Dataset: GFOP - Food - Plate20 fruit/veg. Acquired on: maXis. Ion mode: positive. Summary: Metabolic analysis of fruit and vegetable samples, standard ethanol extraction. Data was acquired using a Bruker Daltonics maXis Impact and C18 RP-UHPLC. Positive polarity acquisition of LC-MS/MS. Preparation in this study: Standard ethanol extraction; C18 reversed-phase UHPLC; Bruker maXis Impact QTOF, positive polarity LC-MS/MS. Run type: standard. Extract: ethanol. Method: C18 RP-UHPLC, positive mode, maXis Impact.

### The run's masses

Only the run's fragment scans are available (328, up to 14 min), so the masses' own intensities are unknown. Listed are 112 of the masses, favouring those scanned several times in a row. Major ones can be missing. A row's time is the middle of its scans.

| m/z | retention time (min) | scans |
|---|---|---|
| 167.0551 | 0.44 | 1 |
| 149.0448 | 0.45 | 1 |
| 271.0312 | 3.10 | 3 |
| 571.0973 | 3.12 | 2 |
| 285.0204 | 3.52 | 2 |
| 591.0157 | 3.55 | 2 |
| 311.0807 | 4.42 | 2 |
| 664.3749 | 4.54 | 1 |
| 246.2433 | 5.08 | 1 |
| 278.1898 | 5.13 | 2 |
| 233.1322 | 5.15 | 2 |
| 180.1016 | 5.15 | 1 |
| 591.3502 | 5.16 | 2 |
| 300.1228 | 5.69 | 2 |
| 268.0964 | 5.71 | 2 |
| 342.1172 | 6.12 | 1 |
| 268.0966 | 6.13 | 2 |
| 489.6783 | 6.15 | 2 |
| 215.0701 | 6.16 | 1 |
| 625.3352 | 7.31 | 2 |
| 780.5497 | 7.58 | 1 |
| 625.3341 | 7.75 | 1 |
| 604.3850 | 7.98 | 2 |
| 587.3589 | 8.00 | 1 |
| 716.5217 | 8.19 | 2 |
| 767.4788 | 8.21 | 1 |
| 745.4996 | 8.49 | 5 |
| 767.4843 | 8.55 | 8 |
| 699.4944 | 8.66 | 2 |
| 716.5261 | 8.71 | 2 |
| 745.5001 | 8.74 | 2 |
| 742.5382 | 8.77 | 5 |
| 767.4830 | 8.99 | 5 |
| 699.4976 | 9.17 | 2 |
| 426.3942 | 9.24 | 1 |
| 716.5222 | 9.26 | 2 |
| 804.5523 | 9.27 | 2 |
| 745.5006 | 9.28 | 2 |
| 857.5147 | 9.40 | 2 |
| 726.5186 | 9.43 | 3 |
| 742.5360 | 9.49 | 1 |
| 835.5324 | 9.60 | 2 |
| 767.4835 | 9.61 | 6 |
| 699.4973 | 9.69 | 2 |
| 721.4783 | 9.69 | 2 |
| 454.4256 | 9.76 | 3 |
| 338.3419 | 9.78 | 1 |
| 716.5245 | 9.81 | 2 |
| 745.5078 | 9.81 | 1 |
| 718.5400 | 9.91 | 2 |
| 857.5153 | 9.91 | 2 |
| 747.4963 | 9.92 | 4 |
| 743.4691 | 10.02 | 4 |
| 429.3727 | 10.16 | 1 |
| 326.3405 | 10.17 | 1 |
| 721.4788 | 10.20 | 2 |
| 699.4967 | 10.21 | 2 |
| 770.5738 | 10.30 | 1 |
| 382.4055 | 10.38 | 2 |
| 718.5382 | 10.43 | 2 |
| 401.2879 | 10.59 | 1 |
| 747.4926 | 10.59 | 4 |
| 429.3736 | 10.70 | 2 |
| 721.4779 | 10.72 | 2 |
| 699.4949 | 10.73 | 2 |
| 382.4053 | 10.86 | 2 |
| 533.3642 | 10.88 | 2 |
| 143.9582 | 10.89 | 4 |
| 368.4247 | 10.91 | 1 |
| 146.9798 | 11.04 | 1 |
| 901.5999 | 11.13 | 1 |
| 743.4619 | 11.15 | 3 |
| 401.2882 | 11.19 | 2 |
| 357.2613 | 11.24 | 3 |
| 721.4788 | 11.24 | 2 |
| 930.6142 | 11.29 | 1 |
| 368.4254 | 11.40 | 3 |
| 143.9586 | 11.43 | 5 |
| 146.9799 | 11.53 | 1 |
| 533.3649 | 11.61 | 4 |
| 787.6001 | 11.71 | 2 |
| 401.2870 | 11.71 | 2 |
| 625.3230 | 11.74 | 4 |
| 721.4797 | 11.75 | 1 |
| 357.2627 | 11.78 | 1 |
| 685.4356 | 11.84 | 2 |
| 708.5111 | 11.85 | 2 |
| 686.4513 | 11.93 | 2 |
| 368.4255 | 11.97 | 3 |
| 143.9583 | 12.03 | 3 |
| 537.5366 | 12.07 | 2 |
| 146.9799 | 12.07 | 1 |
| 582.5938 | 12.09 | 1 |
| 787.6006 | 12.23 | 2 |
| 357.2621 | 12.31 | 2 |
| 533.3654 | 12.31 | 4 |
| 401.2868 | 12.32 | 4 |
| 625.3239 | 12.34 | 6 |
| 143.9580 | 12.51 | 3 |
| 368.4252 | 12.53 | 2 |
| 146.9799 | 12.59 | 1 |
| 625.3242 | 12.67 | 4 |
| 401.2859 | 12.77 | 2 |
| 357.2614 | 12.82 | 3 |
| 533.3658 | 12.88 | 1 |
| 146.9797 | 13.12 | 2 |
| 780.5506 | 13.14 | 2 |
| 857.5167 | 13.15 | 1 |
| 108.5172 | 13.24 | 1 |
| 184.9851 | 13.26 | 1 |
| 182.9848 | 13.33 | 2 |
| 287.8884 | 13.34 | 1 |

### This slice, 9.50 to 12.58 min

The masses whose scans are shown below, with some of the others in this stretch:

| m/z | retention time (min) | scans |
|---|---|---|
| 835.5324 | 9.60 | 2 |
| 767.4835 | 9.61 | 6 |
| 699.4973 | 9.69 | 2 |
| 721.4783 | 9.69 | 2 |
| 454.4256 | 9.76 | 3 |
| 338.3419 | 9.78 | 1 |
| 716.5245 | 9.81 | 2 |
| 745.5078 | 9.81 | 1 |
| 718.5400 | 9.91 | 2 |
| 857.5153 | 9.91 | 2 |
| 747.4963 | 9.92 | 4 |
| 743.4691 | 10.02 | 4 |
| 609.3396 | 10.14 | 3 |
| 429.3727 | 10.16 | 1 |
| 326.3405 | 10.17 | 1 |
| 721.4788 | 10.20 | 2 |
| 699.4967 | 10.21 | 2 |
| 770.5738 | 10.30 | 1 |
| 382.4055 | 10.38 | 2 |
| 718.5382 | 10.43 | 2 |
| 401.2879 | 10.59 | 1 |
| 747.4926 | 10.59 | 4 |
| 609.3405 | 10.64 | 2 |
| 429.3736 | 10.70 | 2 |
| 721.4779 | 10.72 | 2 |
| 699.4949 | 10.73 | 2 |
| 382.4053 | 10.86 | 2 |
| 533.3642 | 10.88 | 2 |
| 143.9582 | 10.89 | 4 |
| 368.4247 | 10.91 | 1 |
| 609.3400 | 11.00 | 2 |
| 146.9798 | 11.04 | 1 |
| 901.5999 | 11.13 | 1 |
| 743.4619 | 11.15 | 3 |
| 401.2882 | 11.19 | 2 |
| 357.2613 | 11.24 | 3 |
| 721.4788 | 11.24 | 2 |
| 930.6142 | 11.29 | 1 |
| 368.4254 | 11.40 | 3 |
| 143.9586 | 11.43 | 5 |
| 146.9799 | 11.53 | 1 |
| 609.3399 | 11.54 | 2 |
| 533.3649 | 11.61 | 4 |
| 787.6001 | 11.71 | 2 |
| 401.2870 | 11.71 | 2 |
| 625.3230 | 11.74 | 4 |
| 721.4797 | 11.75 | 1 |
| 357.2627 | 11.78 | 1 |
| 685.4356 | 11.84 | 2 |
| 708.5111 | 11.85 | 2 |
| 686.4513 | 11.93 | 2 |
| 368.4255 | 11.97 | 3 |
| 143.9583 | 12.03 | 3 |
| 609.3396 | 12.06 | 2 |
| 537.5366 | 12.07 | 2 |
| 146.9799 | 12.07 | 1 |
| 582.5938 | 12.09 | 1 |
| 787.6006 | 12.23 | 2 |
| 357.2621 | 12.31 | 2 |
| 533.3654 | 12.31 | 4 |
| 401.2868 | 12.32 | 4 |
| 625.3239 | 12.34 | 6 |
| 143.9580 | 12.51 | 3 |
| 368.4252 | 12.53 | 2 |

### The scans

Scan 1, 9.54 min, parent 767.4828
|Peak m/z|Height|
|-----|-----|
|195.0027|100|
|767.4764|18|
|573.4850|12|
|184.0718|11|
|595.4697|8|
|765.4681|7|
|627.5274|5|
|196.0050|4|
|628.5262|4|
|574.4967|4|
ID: Ion C40H73NaO10P+, likely [M+Na]+ of C40H73O10P; structure open. Class: Glycerophospholipids.
Peak assignments:
  767.4764: C40H73NaO10P+ precursor
  195.0027: C3H9NaO6P+

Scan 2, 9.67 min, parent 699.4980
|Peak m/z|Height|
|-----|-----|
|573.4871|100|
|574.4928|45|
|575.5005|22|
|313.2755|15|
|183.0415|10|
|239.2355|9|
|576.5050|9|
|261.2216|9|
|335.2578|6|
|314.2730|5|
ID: Tentatively CCC=CCC=CCC=CCCCCCCCC(=O)OC(COC(=O)CCCCCCCCCCCCCCC)COP(=O)(O)OCC or a related isomer (C39H71O8P, [M+H]+). Class: Glycerophospholipids.
Peak assignments:
  575.5005: C37H67O4+
  573.4871: C37H65O4+
  335.2578: C21H35O3+
  313.2755: C19H37O3+
  261.2216: C18H29O+
  239.2355: C16H31O+
  183.0415: C5H12O5P+

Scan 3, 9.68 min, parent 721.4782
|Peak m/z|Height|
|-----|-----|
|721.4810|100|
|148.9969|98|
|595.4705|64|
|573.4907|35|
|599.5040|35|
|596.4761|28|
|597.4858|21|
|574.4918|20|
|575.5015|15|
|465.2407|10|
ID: Elutes with scan 2, and the two masses fit one molecule, C39H71O8P, as [M+H]+ there and [M+Na]+ here. So this ion is probably C39H71NaO8P+.
Peak assignments:
  721.4810: C39H71NaO8P+ precursor
  599.5040: C37H68NaO4+
  597.4858: C37H66NaO4+
  573.4907: C37H65O4+
  465.2407: C23H39NaO6P+
  148.9969: C2H7NaO4P+

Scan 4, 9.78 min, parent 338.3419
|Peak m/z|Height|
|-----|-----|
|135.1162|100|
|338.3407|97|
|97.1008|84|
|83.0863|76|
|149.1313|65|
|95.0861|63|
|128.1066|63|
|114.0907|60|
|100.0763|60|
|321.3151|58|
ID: Ion C22H44NO+, likely [M+H]+ of C22H43NO; structure open. Class: Fatty Acyls.
Peak assignments:
  338.3407: C22H44NO+ precursor
  321.3151: C22H41O+
  149.1313: C11H17+
  135.1162: C10H15+
  128.1066: C7H14NO+
  114.0907: C6H12NO+
  100.0763: C5H10NO+
  97.1008: C7H13+
  95.0861: C7H11+
  83.0863: C6H11+

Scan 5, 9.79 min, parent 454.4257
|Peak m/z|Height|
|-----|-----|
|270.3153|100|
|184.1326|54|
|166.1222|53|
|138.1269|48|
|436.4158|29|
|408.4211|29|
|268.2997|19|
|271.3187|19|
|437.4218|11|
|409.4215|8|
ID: Tentatively 10-(octadecylamino)-10-oxodecanoic acid, CCCCCCCCCCCCCCCCCCNC(=O)CCCCCCCCC(=O)O or a related isomer (C28H55NO3, [M+H]+). Class: Fatty Acyls.
Peak assignments:
  436.4158: C28H54NO2+
  408.4211: C27H54NO+
  270.3153: C18H40N+
  268.2997: C18H38N+
  184.1326: C10H18NO2+
  166.1222: C10H16NO+
  138.1269: C9H16N+

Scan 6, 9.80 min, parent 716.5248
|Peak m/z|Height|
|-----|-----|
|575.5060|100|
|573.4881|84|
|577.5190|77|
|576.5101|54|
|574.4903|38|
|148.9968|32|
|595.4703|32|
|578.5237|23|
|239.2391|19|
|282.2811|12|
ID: Composition C39H75NO8P+; not identified further. Class: Glycerophospholipids.
Peak assignments:
  595.4703: C32H68O7P+
  577.5190: C37H69O4+
  576.5101: C33H71NO4P+
  575.5060: C37H67O4+
  573.4881: C37H65O4+
  282.2811: C18H36NO+

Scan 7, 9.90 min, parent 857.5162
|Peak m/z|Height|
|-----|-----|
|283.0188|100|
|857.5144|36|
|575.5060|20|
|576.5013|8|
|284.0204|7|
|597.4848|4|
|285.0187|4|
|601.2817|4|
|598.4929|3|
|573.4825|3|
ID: Ion C43H79NaO13P+, likely [M+Na]+ of C43H79O13P; structure open. Class: Glycerophospholipids.
Peak assignments:
  857.5144: C43H79NaO13P+ precursor
  575.5060: C37H67O4+
  283.0188: C6H13NaO9P+

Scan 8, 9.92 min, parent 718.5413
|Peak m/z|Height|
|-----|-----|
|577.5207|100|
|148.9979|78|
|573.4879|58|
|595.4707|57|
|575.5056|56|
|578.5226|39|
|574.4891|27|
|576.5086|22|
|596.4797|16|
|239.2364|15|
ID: Lipid: PE 34:1 (C39H76NO8P, [M+H]+). Only the total of carbons and double bonds is known.
Peak assignments:
  596.4797: C35H67NO4P+
  595.4707: C32H68O7P+
  577.5207: C37H69O4+
  575.5056: C37H67O4+
  573.4879: C37H65O4+
  239.2364: C16H31O+

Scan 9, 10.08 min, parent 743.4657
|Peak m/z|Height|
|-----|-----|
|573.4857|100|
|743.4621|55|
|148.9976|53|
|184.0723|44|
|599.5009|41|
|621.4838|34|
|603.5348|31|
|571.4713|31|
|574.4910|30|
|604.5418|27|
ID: No confident formula. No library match.

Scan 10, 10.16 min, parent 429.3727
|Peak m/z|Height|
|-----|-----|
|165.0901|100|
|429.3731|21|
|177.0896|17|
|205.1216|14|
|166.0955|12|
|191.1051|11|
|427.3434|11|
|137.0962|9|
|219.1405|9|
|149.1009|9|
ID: Composition C29H49O2+; not identified further. Class: Prenol lipids.
Peak assignments:
  429.3731: C29H49O2+ precursor
  205.1216: C13H17O2+
  177.0896: C11H13O2+
  165.0901: C10H13O2+
  137.0962: C9H13O+
Candidates for C29H48O2 [M+H]+, with the chance of each:
  Cc1c(C)c2c(c(C)c1O)CCC(C)(C=CCC(C)CCCC(C)CCCC(C)C)O2 26%
  other 74%

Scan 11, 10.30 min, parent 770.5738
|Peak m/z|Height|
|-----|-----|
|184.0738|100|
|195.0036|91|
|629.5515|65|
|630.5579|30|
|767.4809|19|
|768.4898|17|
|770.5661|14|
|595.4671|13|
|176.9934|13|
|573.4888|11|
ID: Composition C43H81NO8P+; not identified further.
Peak assignments:
  770.5661: C43H81NO8P+ precursor
  630.5579: C37H77NO4P+
  629.5515: C41H73O4+
  595.4671: C32H68O7P+
  573.4888: C37H65O4+
  184.0738: C5H15NO4P+
  176.9934: C5H6O5P+

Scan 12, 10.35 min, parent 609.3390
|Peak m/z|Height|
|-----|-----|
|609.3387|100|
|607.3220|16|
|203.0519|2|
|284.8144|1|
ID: Best ion formula, uncertain: C34H50NaO8+.

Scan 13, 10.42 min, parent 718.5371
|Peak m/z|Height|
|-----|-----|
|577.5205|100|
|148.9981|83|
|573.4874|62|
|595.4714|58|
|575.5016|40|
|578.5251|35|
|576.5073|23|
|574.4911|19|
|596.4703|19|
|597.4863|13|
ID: Level 3: PE 34:1 | C39H76NO8P | [M+H]+. Only the total of carbons and double bonds is known.
Peak assignments:
  597.4863: C32H70O7P+
  596.4703: C38H62NO4+
  595.4714: C32H68O7P+
  577.5205: C37H69O4+
  576.5073: C33H71NO4P+
  575.5016: C37H67O4+
  573.4874: C37H65O4+

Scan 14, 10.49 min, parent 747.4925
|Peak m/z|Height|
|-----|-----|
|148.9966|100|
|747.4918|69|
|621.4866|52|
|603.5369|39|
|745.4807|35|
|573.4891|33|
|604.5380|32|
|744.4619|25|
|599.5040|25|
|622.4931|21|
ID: Ion C41H73NaO8P+, likely [M+Na]+ of C41H73O8P; structure open. Class: Glycerophospholipids.
Peak assignments:
  747.4918: C41H73NaO8P+ precursor
  603.5369: C39H71O4+
  148.9966: C2H7NaO4P+

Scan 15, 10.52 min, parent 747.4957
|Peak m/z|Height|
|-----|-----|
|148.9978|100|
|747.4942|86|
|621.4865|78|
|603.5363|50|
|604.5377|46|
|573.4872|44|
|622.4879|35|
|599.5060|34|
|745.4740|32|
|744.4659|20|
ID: Ion C41H73NaO8P+, likely [M+Na]+ of C41H73O8P; structure open.
Peak assignments:
  747.4942: C41H73NaO8P+ precursor
  599.5060: C39H67O4+
  148.9978: C2H7NaO4P+

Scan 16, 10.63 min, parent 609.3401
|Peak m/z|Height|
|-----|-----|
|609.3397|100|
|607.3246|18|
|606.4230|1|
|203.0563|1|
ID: Best ion formula, uncertain: C34H50NaO8+.

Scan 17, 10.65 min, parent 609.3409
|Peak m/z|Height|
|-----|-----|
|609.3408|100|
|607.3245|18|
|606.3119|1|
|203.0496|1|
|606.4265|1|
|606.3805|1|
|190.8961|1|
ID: Best ion formula, uncertain: C34H50NaO8+. A better scan would help confirm this.

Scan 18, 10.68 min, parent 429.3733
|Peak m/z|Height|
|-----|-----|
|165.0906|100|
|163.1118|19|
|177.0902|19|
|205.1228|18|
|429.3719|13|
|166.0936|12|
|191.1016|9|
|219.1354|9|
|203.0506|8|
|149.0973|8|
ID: Composition C29H49O2+; not identified further. Class: Prenol lipids.
Peak assignments:
  429.3719: C29H49O2+ precursor
  205.1228: C13H17O2+
  177.0902: C11H13O2+
  165.0906: C10H13O2+
  163.1118: C11H15O+
Candidates for C29H48O2 [M+H]+, with the chance of each:
  Cc1c(C)c2c(c(C)c1O)CCC(C)(C=CCC(C)CCCC(C)CCCC(C)C)O2 26%
  other 74%

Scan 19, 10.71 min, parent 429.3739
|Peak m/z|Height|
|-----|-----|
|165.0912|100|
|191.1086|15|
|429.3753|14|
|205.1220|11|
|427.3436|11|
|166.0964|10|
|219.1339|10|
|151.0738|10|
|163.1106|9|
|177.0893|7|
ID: Composition C29H49O2+; not identified further. Class: Prenol lipids. A better scan would help confirm this.
Peak assignments:
  429.3753: C29H49O2+ precursor
  205.1220: C13H17O2+
  165.0912: C10H13O2+
  163.1106: C11H15O+

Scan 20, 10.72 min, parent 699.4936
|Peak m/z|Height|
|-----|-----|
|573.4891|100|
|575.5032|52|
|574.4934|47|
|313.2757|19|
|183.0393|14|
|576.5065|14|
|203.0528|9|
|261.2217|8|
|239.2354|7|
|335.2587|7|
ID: Tentatively CCC=CCC=CCC=CCCCCCCCC(=O)OC(COC(=O)CCCCCCCCCCCCCCC)COP(=O)(O)OCC or a related isomer (C39H71O8P, [M+H]+). Class: Glycerophospholipids.
Peak assignments:
  575.5032: C37H67O4+
  573.4891: C37H65O4+
  335.2587: C21H35O3+
  313.2757: C19H37O3+
  261.2217: C18H29O+
  239.2354: C16H31O+

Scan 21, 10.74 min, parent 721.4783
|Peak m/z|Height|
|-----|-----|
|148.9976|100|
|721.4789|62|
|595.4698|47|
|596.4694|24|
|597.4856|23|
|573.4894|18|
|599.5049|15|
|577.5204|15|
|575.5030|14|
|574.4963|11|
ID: Appears at about the same time as scan 20, and the two masses fit one molecule, C39H71O8P, as [M+H]+ there and [M+Na]+ here. That would make the ion C39H71NaO8P+.
Peak assignments:
  721.4789: C39H71NaO8P+ precursor
  599.5049: C37H68NaO4+
  597.4856: C37H66NaO4+
  573.4894: C37H65O4+
  148.9976: C2H7NaO4P+

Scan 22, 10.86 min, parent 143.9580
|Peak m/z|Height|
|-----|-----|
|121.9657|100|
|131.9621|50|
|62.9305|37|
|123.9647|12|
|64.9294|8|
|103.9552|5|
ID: Reads as inorganic or metal-containing ion.

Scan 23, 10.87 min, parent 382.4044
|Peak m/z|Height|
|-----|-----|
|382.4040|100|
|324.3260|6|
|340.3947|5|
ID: Best ion formula, uncertain: C25H52NO+.
Peak assignments:
  382.4040: C25H52NO+ precursor
  340.3947: C23H50N+
  324.3260: C21H42NO+

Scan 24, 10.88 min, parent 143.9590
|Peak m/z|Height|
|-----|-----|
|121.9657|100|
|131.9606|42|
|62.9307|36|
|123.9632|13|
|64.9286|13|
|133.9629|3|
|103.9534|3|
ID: Reads as inorganic or metal-containing ion.

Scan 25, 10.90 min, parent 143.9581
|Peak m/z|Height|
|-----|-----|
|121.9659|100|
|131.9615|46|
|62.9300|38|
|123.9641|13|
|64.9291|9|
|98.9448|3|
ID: Reads as inorganic or metal-containing ion.

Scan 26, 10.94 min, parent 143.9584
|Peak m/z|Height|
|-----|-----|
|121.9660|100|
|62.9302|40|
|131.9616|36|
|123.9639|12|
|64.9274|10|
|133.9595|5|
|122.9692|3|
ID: Reads as inorganic or metal-containing ion.

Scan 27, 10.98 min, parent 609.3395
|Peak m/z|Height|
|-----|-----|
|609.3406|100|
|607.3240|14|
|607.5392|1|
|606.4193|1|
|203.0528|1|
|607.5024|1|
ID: Best ion formula, uncertain: C34H50NaO8+.

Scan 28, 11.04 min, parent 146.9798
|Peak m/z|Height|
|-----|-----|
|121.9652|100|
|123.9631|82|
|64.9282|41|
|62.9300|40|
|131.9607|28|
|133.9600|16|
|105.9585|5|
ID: Reads as inorganic or metal-containing ion.

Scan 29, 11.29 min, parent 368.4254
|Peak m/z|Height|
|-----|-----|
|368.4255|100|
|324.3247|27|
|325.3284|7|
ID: Best ion formula, uncertain: C25H54N+. A better scan would help confirm this.

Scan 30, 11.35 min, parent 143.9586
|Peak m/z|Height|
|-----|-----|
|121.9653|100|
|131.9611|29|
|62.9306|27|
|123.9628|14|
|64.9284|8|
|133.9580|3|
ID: Reads as inorganic or metal-containing ion.

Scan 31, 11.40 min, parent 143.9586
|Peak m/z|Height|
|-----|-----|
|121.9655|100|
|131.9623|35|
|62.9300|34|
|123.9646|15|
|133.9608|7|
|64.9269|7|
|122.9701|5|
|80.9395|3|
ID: Reads as inorganic or metal-containing ion.

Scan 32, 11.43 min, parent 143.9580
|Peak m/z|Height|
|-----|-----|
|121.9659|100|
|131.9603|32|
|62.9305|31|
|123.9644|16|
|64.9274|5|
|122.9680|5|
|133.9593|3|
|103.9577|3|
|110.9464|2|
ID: Reads as inorganic or metal-containing ion.

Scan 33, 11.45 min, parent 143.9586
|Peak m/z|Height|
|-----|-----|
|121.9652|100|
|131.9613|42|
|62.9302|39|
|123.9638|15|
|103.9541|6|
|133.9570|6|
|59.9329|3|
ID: Reads as inorganic or metal-containing ion.

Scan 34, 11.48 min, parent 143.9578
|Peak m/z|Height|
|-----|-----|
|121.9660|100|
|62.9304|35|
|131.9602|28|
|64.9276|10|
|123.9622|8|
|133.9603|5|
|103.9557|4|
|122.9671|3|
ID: Reads as inorganic or metal-containing ion.

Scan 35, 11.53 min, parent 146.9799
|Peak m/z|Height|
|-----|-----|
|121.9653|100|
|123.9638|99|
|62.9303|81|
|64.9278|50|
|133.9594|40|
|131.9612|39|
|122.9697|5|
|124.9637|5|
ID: Reads as inorganic or metal-containing ion.

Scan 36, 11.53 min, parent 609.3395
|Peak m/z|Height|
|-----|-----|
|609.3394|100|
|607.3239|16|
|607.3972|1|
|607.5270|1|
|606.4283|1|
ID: Best ion formula, uncertain: C34H50NaO8+.

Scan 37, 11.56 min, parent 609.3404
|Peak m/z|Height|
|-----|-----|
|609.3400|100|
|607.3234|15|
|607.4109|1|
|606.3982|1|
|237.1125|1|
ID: Best ion formula, uncertain: C34H50NaO8+. A better scan would help confirm this.

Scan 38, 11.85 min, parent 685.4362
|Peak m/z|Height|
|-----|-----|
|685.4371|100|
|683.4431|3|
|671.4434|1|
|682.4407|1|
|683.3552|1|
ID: Best ion formula, uncertain: C42H63NaO4P+. This ion alone may not settle the call.

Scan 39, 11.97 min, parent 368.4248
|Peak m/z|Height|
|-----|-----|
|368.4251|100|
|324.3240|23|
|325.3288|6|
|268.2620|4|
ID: Best ion formula, uncertain: C25H54N+.

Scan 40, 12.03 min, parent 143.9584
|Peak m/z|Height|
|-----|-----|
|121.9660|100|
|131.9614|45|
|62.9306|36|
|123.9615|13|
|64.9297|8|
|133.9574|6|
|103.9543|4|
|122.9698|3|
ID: Reads as inorganic or metal-containing ion.

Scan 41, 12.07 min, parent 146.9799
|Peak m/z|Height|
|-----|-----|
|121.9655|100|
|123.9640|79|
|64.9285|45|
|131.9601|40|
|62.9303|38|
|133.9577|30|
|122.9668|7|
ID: Reads as inorganic or metal-containing ion.

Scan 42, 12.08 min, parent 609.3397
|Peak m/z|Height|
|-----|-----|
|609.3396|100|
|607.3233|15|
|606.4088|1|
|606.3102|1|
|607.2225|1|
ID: Best ion formula, uncertain: C34H50NaO8+.

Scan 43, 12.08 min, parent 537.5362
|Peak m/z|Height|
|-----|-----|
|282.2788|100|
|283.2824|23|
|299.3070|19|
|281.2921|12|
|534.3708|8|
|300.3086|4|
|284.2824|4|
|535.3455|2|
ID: Tentatively N-[2-(hexadecanoylamino)ethyl]hexadecanamide, CCCCCCCCCCCCCCCC(=O)NCCNC(=O)CCCCCCCCCCCCCCC or a related isomer (C34H68N2O2, [M+H]+). Class: Fatty Acyls.
Peak assignments:
  299.3070: C18H39N2O+
  282.2788: C18H36NO+

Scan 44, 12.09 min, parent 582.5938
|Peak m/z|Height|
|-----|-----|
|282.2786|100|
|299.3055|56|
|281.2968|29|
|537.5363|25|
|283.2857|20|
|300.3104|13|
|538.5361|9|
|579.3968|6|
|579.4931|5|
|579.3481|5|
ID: [M+NH4]+ of C36H72N2O2; probably N-[2-(hexadecanoylamino)ethyl]octadecanamide, CCCCCCCCCCCCCCCCCC(=O)NCCNC(=O)CCCCCCCCCCCCCCC or a near isomer.
Peak assignments:
  537.5363: C34H69N2O2+
  299.3055: C18H39N2O+
  282.2786: C18H36NO+
  281.2968: C18H37N2+

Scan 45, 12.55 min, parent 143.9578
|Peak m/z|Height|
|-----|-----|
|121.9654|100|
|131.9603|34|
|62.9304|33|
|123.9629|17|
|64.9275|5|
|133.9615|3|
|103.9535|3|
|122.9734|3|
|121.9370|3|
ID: Reads as inorganic or metal-containing ion.

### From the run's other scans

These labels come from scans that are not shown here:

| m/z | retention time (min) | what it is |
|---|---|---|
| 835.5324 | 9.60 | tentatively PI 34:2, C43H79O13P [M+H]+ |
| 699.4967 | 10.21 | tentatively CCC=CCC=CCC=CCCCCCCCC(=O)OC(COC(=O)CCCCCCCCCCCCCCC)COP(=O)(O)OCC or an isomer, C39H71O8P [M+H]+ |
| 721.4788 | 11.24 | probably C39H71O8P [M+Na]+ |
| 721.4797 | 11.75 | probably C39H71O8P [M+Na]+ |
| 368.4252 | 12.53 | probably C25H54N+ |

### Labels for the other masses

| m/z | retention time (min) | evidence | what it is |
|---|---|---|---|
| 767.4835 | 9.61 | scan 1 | probably C40H73O10P [M+Na]+ |
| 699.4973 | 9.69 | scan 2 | tentatively CCC=CCC=CCC=CCCCCCCCC(=O)OC(COC(=O)CCCCCCCCCCCCCCC)COP(=O)(O)OCC or an isomer, C39H71O8P [M+H]+ |
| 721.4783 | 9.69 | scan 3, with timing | probably [M+Na]+ of the molecule that gives 699.4973 (C39H71O8P) |
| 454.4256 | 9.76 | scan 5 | tentatively 10-(octadecylamino)-10-oxodecanoic acid or an isomer, C28H55NO3 [M+H]+, usually a lab contaminant |
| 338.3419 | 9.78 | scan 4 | probably C22H43NO [M+H]+ |
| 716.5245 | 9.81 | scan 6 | C39H75NO8P+ |
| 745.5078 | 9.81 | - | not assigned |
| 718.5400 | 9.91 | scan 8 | PE 34:1, C39H76NO8P [M+H]+ |
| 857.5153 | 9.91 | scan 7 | probably C43H79O13P [M+Na]+ |
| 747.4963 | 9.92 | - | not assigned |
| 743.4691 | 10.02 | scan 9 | not assigned |
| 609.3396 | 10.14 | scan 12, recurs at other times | tentatively C34H50NaO8+ (perhaps background, or a peak's tail) |
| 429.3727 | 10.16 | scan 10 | C29H49O2+ |
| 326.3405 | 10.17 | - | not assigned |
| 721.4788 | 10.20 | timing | probably [M+Na]+ of the molecule that gives 699.4967 (C39H71O8P) |
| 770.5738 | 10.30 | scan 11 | C43H81NO8P+ |
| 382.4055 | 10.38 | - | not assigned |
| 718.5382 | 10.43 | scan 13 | PE 34:1, C39H76NO8P [M+H]+ |
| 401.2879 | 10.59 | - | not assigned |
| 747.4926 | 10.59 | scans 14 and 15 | probably C41H73O8P [M+Na]+ |
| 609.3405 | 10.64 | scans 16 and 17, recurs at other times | tentatively C34H50NaO8+ (perhaps background, or a peak's tail) |
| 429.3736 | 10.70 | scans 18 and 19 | C29H49O2+ |
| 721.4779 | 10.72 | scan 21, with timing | probably [M+Na]+ of the molecule that gives 699.4949 (C39H71O8P) |
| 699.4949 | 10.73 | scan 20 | tentatively CCC=CCC=CCC=CCCCCCCCC(=O)OC(COC(=O)CCCCCCCCCCCCCCC)COP(=O)(O)OCC or an isomer, C39H71O8P [M+H]+ |
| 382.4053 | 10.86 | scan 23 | tentatively C25H52NO+ |
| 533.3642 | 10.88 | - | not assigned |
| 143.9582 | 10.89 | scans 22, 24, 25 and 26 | probably an inorganic or metal-containing ion |
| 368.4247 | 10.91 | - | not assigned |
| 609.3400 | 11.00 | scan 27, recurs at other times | tentatively C34H50NaO8+ (perhaps background, or a peak's tail) |
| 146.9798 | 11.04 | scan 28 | probably an inorganic or metal-containing ion |
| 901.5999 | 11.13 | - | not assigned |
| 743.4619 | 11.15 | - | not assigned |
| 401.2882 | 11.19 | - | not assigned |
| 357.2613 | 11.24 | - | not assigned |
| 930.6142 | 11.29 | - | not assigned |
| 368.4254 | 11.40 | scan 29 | tentatively C25H54N+ |
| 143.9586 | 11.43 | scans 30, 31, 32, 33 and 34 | probably an inorganic or metal-containing ion |
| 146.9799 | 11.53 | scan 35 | probably an inorganic or metal-containing ion |
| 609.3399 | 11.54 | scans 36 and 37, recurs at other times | tentatively C34H50NaO8+ (perhaps background, or a peak's tail) |
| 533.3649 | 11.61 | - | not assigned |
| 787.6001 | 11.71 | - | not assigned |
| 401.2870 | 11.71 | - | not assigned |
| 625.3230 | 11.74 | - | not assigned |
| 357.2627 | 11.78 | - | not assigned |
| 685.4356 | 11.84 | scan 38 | tentatively C42H63NaO4P+ |
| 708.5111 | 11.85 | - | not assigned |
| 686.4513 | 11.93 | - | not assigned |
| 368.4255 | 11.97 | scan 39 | tentatively C25H54N+ |
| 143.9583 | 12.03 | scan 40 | probably an inorganic or metal-containing ion |
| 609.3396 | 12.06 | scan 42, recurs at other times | tentatively C34H50NaO8+ (perhaps background, or a peak's tail) |
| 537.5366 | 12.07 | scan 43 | tentatively N-[2-(hexadecanoylamino)ethyl]hexadecanamide or an isomer, C34H68N2O2 [M+H]+, usually a lab contaminant |
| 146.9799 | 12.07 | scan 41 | probably an inorganic or metal-containing ion |
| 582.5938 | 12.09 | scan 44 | likely N-[2-(hexadecanoylamino)ethyl]octadecanamide or an isomer, C36H72N2O2 [M+NH4]+, usually a lab contaminant |
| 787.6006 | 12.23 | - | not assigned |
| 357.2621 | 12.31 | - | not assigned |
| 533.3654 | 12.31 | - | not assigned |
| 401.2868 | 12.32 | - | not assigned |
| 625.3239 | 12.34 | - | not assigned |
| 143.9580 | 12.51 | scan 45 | probably an inorganic or metal-containing ion |

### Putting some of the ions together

- At 9.69 min, 2 masses probably come from one molecule, tentatively CCC=CCC=CCC=CCCCCCCCC(=O)OC(COC(=O)CCCCCCCCCCCCCCC)COP(=O)(O)OCC or an isomer (C39H71O8P): 699.4973 [M+H]+ and 721.4783 [M+Na]+.
- At 10.21 min, 2 masses probably come from one molecule, tentatively CCC=CCC=CCC=CCCCCCCCC(=O)OC(COC(=O)CCCCCCCCCCCCCCC)COP(=O)(O)OCC or an isomer (C39H71O8P): 699.4967 [M+H]+ and 721.4788 [M+Na]+.
- At 10.73 min, 2 masses probably come from one molecule, tentatively CCC=CCC=CCC=CCCCCCCCC(=O)OC(COC(=O)CCCCCCCCCCCCCCC)COP(=O)(O)OCC or an isomer (C39H71O8P): 699.4949 [M+H]+ and 721.4779 [M+Na]+.